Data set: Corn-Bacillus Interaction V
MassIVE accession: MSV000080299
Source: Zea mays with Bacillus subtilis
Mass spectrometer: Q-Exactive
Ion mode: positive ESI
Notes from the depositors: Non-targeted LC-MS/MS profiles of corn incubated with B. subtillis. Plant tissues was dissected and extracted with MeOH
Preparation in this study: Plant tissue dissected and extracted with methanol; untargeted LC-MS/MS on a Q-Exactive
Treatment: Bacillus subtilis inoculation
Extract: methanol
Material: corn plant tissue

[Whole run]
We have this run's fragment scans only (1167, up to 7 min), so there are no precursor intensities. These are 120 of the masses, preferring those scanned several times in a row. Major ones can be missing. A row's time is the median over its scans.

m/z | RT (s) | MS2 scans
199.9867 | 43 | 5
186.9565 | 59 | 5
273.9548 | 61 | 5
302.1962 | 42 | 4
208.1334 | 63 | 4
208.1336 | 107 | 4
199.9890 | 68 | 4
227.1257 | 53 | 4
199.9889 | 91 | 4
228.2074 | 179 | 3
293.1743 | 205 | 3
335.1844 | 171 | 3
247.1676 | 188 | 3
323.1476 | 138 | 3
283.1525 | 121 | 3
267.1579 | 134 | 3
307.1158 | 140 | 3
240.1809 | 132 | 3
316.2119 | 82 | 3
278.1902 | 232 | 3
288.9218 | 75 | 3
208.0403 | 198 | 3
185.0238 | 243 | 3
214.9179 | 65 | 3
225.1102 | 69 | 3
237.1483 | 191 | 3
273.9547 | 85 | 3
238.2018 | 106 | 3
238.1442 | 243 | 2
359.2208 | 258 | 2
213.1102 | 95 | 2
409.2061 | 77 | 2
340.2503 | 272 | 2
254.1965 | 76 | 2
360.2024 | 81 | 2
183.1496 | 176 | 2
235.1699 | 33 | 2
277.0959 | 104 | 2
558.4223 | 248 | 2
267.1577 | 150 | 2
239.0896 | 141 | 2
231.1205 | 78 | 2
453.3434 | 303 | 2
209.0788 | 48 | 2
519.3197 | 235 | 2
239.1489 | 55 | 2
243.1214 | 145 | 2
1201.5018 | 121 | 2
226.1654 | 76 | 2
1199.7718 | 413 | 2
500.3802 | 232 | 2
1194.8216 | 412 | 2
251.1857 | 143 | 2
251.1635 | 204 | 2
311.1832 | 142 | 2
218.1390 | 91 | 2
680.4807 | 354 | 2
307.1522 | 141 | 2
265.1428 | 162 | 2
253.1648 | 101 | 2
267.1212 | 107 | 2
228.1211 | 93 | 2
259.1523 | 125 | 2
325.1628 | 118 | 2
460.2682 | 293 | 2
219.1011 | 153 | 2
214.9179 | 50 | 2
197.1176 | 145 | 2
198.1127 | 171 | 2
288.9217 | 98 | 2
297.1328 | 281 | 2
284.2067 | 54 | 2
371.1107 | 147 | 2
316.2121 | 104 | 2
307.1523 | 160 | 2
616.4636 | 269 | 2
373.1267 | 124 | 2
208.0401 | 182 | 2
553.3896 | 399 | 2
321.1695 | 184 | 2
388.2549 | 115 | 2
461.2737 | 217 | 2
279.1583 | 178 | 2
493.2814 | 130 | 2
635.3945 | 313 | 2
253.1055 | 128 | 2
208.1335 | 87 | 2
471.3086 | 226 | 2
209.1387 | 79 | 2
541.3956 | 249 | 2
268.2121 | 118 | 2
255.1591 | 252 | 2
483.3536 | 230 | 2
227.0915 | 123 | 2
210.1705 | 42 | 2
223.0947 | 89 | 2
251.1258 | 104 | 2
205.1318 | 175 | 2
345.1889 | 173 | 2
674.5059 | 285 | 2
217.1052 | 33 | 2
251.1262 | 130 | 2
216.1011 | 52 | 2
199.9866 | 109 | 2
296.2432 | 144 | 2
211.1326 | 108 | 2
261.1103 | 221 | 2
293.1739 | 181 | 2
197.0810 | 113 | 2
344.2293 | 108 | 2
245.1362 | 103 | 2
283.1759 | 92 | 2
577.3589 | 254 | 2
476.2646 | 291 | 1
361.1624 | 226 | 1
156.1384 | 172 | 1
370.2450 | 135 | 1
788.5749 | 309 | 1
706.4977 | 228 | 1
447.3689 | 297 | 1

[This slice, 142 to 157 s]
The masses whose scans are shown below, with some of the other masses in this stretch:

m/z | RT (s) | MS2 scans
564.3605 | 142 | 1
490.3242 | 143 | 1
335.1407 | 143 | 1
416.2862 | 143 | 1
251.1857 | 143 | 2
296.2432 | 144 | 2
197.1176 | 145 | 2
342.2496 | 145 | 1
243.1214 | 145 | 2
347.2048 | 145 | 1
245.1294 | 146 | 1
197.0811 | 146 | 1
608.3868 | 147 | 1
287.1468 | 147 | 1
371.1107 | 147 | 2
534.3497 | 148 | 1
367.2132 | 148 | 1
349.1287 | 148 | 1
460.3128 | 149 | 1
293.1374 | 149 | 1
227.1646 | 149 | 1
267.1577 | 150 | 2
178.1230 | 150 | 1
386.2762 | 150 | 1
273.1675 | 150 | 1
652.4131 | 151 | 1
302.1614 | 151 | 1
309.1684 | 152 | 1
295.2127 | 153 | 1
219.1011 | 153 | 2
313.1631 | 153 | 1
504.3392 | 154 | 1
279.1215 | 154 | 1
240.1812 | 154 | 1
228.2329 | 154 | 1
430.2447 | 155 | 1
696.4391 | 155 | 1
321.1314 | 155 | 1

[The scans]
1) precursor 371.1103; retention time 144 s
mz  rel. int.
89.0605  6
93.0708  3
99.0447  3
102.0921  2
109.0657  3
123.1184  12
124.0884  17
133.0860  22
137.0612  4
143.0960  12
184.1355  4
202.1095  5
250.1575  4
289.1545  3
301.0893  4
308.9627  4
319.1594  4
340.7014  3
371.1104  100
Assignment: Ion formula C18H20NaO7+; adduct and structure open. This scan alone may not settle the call.

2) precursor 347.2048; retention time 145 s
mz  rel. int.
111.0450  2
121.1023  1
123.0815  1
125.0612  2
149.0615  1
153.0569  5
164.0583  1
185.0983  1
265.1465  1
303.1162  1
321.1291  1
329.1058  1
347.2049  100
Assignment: Ion formula C15H32NaO7+; adduct and structure open. This ion alone may not settle the call.

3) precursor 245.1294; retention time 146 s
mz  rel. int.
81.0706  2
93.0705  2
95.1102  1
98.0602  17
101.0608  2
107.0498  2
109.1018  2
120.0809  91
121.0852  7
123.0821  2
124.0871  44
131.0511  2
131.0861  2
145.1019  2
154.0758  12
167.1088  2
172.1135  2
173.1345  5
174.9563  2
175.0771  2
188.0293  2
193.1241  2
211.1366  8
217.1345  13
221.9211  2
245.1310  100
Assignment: Mass differences fit CO to 217.1345. By mass alone: 120.0809 C8H10N+. Often a marker: 120.0809 (phenylalanine immonium); isomers are possible. Formula: undetermined. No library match.

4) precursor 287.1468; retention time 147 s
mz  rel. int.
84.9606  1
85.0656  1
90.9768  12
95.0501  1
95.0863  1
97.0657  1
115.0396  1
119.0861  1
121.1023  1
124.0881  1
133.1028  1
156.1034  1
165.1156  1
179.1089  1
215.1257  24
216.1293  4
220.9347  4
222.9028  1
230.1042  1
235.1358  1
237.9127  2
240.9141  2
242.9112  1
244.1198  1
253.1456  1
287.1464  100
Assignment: Tentative composition C12H24NaO6+. Estimated probability 0.63.
Assigned peaks:
  287.1464: C12H24NaO6+ precursor
  215.1257: C9H20NaO4+ (C3H4O2 lost)
Structure candidates for C12H24O6 [M+Na]+, most likely first:
  3-[2-[2-(2-propoxyethoxy)ethoxy]ethoxy]propanoic acid, CCCOCCOCCOCCOCCC(=O)O: 24%
  CCCOCCOCCOCCOC(=O)C(C)O (in silico): 3%
  none of these: 73%

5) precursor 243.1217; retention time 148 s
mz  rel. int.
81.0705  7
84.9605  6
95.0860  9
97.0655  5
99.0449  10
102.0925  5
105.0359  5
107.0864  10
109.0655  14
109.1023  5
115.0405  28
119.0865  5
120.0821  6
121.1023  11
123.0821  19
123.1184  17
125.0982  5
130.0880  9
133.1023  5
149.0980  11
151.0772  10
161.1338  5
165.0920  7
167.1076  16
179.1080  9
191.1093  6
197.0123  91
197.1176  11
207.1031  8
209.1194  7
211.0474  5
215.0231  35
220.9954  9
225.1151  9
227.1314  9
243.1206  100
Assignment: By mass alone: 133.1023 C10H13+, 119.0865 C9H11+, 109.0655 C7H9O+, 107.0864 C8H11+, 102.0925 C5H12NO+, 99.0449 C5H7O2+, 97.0655 C6H9O+, 95.0860 C7H11+, 81.0705 C6H9+. Formula: undetermined. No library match.

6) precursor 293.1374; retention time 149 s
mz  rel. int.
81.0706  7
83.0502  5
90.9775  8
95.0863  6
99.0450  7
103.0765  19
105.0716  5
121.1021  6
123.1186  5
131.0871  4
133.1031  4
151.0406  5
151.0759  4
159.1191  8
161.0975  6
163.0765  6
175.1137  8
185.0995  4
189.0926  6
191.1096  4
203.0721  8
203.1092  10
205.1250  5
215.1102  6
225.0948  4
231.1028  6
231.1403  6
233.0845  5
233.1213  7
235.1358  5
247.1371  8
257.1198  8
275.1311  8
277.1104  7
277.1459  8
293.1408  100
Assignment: Tentative composition C16H21O5+. The call may need more than this one scan.

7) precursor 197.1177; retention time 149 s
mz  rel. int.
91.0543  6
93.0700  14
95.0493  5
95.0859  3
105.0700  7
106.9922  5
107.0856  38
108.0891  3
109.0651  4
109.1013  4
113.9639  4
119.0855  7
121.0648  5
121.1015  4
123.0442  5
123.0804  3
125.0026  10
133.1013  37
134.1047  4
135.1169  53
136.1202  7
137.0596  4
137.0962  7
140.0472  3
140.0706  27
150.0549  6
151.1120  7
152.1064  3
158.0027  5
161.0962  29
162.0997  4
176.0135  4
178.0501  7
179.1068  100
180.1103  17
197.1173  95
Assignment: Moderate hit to Loliolide, CC1(C)CC(O)CC2(C)OC(=O)C=C12; C11H16O3 as [M+H]+. The formula is firmer than the structure.
Assigned peaks:
  197.1173: C11H17O3+ precursor
  179.1068: C11H15O2+ (H2O lost)
  161.0962: C11H13O+ (2 H2O lost)
  151.1120: C10H15O+ (CH2O2 lost)
  137.0962: C9H13O+ (C2H4O2 lost)
  137.0596: C8H9O2+ (C3H8O lost)
  135.1169: C10H15+ (CH2O3 lost)
  133.1013: C10H13+ (CH2O2 + H2O lost)
  123.0804: C8H11O+ (C3H6O2 lost)
  123.0442: C7H7O2+ (C4H10O lost)
  121.0648: C8H9O+ (C3H8O2 lost)
  119.0855: C9H11+ (C2H6O3 lost)
  109.1013: C8H13+ (C3H4O3 lost)
  109.0651: C7H9O+ (C4H8O2 lost)
  107.0856: C8H11+ (C3H6O3 lost)
  105.0700: C8H9+ (C3H8O3 lost)
  95.0859: C7H11+ (C4H6O3 lost)
  95.0493: C6H7O+ (C5H10O2 lost)
  93.0700: C7H9+ (C4H8O3 lost)
  91.0543: C7H7+ (C4H10O3 lost)

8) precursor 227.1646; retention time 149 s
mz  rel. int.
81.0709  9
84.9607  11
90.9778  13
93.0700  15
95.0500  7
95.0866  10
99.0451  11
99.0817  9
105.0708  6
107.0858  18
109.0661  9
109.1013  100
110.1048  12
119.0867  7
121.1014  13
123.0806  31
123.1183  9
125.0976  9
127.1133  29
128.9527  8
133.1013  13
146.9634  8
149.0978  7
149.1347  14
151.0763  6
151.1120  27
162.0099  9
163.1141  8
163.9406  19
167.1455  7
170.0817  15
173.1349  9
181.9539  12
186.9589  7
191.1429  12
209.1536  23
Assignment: Likely formula C13H22O3 ([M+H]+, ion C13H23O3+). Estimated probability 0.87.
Assigned peaks:
  209.1536: C13H21O2+ (H2O lost)
  191.1429: C13H19O+ (2 H2O lost)
  151.1120: C10H15O+ (C3H8O2 lost)
  133.1013: C10H13+
  123.0806: C8H11O+ (C5H12O2 lost)
  121.1014: C9H13+ (C4H10O3 lost)
  119.0867: C9H11+
  109.1013: C8H13+ (C5H10O3 lost)
  107.0858: C8H11+ (C5H12O3 lost)
  105.0708: C8H9+
  99.0451: C5H7O2+ (C8H16O lost)
  95.0866: C7H11+ (C6H12O3 lost)
  95.0500: C6H7O+ (C7H16O2 lost)
  93.0700: C7H9+ (C6H14O3 lost)
  81.0709: C6H9+ (C7H14O3 lost)
Structure candidates for C13H22O3 [M+H]+, most likely first:
  6,6-dimethyl-2,5,10-undecanetrione, CC(=O)CCCC(C)(C)C(=O)CCC(C)=O: 19%
  none of these: 81%

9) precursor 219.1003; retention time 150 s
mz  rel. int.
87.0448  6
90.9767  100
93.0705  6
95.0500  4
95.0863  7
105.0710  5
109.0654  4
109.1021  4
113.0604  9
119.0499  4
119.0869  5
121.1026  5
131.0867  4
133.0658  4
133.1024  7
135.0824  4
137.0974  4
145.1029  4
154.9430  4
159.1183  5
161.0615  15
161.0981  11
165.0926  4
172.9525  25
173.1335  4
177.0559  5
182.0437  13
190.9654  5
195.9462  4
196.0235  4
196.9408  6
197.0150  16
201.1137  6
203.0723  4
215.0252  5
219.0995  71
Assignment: By mass alone: 133.1024 C10H13+, 113.0604 C6H9O2+, 95.0863 C7H11+, 93.0705 C7H9+, 87.0448 C4H7O2+. Formula: undetermined. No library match.

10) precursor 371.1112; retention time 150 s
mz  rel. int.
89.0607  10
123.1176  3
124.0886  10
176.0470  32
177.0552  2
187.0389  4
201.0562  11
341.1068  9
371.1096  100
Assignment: Likely formula C18H20O7 ([M+Na]+, ion C18H20NaO7+). Estimated probability 0.97.
Assigned peaks:
  371.1096: C18H20NaO7+ precursor
  201.0562: C12H9O3+ (C6H11NaO4 lost)
  187.0389: C11H7O3+ (C7H13NaO4 lost)
  177.0552: C10H9O3+ (C8H11NaO4 lost)
  176.0470: C10H8O3+•
  123.1176: C9H15+
  89.0607: C4H9O2+

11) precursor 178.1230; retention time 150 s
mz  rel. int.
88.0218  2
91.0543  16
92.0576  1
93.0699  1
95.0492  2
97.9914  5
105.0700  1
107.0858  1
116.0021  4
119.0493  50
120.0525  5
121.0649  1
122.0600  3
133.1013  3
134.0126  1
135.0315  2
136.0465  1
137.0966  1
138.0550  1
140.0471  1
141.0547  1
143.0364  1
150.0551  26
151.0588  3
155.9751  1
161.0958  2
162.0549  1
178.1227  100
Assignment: Ion formula C11H16NO+; adduct and structure open. Estimated probability 0.96.
Assigned peaks:
  178.1227: C11H16NO+ precursor
  133.1013: C10H13+ (CH3NO lost)
  122.0600: C7H8NO+ (C4H8 lost)
  119.0493: C8H7O+ (C3H9N lost)
  95.0492: C6H7O+ (C5H9N lost)
  91.0543: C7H7+ (C4H9NO lost)

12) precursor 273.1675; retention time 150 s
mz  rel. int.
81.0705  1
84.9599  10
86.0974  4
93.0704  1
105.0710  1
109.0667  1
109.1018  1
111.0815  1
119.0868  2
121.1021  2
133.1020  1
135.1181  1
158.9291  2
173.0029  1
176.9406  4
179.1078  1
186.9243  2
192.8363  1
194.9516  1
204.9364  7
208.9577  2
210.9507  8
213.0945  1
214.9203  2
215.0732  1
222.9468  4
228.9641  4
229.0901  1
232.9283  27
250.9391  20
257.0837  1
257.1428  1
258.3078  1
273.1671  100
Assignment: Reads as inorganic or metal-containing ion. Estimated probability 0.80.

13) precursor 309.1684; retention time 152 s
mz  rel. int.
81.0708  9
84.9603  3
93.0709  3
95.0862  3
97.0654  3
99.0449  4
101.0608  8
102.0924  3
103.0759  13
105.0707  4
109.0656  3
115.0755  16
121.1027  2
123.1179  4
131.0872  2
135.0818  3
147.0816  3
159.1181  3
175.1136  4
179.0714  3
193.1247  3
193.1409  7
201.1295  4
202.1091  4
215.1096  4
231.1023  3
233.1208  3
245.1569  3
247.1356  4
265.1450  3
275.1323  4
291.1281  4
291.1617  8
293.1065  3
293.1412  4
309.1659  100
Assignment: By mass alone: 123.1179 C9H15+, 109.0656 C7H9O+, 105.0707 C8H9+, 103.0759 C5H11O2+, 102.0924 C5H12NO+, 101.0608 C5H9O2+, 99.0449 C5H7O2+, 97.0654 C6H9O+, 95.0862 C7H11+, 93.0709 C7H9+, 81.0708 C6H9+. Formula: undetermined. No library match.

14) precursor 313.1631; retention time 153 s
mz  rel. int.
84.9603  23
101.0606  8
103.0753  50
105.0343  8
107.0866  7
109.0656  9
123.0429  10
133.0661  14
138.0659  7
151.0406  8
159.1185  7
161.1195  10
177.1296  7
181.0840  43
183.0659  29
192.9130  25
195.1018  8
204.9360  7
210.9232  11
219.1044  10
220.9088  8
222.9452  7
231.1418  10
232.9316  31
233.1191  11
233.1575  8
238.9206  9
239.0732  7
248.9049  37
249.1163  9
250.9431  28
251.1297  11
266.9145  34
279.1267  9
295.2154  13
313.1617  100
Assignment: Tentative composition C14H26NaO6+. This scan alone may not settle the call. Much of the strong signal is not assigned to this ion.

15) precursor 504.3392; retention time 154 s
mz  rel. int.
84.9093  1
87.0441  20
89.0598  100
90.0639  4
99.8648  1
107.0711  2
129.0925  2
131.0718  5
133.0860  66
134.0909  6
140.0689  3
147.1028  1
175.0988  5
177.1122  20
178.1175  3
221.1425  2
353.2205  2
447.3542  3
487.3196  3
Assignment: [M+NH4]+ of C22H46O11; best candidate, uncertain: CCOCCOCCOCCOCCOCCOCCOCCOCCOCCOCCO. Estimated probability 0.62.
Assigned peaks:
  177.1122: C8H17O4+
  133.0860: C6H13O3+
  89.0598: C4H9O2+
  87.0441: C4H7O2+
Structure candidates for C22H46O11 [M+NH4]+, most likely first:
  CCOCCOCCOCCOCCOCCOCCOCCOCCOCCOCCO: 62%
  OCCOCCOCCOCCOCCCCOCCOCCOCCOCCOCCO: 3%
  none of these: 35%

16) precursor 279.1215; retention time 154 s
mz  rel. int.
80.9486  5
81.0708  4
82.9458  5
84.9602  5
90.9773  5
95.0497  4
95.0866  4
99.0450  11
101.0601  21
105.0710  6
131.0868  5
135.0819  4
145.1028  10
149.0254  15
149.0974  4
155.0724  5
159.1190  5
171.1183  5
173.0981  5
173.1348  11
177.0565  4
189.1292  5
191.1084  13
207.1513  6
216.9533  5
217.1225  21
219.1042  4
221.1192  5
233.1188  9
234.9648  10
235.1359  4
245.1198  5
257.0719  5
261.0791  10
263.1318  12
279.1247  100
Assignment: Ion formula C15H19O5+; adduct and structure open. This scan alone may not settle the call.

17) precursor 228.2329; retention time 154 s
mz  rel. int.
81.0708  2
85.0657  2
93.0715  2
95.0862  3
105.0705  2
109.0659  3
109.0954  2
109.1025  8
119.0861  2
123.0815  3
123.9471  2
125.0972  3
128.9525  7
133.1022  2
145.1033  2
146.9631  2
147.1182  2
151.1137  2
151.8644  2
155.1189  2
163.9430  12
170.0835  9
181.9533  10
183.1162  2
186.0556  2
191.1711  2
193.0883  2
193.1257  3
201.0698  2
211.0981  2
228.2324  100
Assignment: Reads as inorganic or metal-containing ion. This scan alone may not settle the call. Estimated probability 0.78.

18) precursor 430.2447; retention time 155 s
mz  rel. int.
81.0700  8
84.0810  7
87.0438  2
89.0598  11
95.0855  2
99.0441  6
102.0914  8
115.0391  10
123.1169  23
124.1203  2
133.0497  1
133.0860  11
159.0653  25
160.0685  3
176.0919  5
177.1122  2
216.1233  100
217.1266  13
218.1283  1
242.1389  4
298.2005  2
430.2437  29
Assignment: Likely COC(=O)CCC(=O)OCCN1C(C)(C)CC(OC(=O)CCC(=O)OC)CC1(C)C (C21H35NO8, [M+H]+). Estimated probability 0.78. Class: Carboxylic acids and derivatives.
Assigned peaks:
  430.2437: C21H36NO8+ precursor
  242.1389: C12H20NO4+ (C9H16O4 lost)
  216.1233: C10H18NO4+
  176.0919: C7H14NO4+
  159.0653: C7H11O4+
  133.0860: C6H13O3+
  123.1169: C9H15+
  115.0391: C5H7O3+
  102.0914: C5H12NO+
  99.0441: C5H7O2+
  89.0598: C4H9O2+
  84.0810: C5H10N+ tetrahydropyridinium (piperidine type)
  81.0700: C6H9+
Structure candidates for C21H35NO8 [M+H]+, most likely first:
  COC(=O)CCC(=O)OCCN1C(C)(C)CC(OC(=O)CCC(=O)OC)CC1(C)C: 78%
  none of these: 22%

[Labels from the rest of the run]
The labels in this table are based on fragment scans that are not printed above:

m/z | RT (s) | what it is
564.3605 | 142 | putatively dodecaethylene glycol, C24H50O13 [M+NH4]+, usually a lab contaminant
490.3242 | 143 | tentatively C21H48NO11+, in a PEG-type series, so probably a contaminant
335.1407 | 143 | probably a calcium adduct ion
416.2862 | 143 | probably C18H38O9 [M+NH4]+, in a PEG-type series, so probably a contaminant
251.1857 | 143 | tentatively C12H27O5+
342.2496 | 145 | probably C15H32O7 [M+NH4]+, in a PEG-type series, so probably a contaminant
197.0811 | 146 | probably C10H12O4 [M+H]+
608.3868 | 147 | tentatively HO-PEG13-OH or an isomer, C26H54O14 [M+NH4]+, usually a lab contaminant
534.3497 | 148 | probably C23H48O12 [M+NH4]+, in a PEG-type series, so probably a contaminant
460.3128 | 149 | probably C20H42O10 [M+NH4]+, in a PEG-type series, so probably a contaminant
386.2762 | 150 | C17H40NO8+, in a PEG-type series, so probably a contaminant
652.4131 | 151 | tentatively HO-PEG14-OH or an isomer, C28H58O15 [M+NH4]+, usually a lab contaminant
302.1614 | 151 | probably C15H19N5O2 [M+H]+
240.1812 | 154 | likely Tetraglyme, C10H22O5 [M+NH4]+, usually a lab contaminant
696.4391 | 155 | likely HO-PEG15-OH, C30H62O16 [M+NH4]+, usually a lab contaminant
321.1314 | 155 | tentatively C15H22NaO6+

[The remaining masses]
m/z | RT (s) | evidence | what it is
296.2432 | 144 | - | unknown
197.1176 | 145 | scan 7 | tentatively Loliolide or an isomer, C11H16O3 [M+H]+
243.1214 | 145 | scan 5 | unknown
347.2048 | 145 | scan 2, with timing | probably [M+Na]+ of the molecule that gives 342.2496 (C15H32O7), in a PEG-type series, so probably a contaminant
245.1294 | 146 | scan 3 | unknown
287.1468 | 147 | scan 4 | tentatively C12H24NaO6+
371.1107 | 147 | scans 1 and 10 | probably C18H20O7 [M+Na]+
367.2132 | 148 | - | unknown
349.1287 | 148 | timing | probably [M+H]+ of the molecule that gives 371.1107 (C18H20O7)
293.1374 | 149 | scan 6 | tentatively C16H21O5+
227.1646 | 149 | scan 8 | probably C13H22O3 [M+H]+
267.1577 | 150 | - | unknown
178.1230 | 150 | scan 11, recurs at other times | C11H16NO+ (perhaps background, or a peak's tail)
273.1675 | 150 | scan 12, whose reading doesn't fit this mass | unknown
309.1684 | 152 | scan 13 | unknown
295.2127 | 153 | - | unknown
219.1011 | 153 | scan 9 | unknown
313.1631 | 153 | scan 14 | tentatively C14H26NaO6+ (the spectrum may be mixed)
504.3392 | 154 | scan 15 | tentatively CCOCCOCCOCCOCCOCCOCCOCCOCCOCCOCCO, C22H46O11 [M+NH4]+, usually a lab contaminant
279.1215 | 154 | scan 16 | probably C15H19O5+
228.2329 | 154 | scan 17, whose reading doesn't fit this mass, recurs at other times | unknown (perhaps background, or a peak's tail)
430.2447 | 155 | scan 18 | likely COC(=O)CCC(=O)OCCN1C(C)(C)CC(OC(=O)CCC(=O)OC)CC1(C)C, C21H35NO8 [M+H]+, usually a lab contaminant

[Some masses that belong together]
- At 145 s, 2 masses probably come from one molecule, C15H32O7, in a PEG-type series, so probably a contaminant: 342.2496 [M+NH4]+ and 347.2048 [M+Na]+.
- At 147 s, 2 masses probably come from one molecule, C18H20O7: 371.1107 [M+Na]+ and 349.1287 [M+H]+.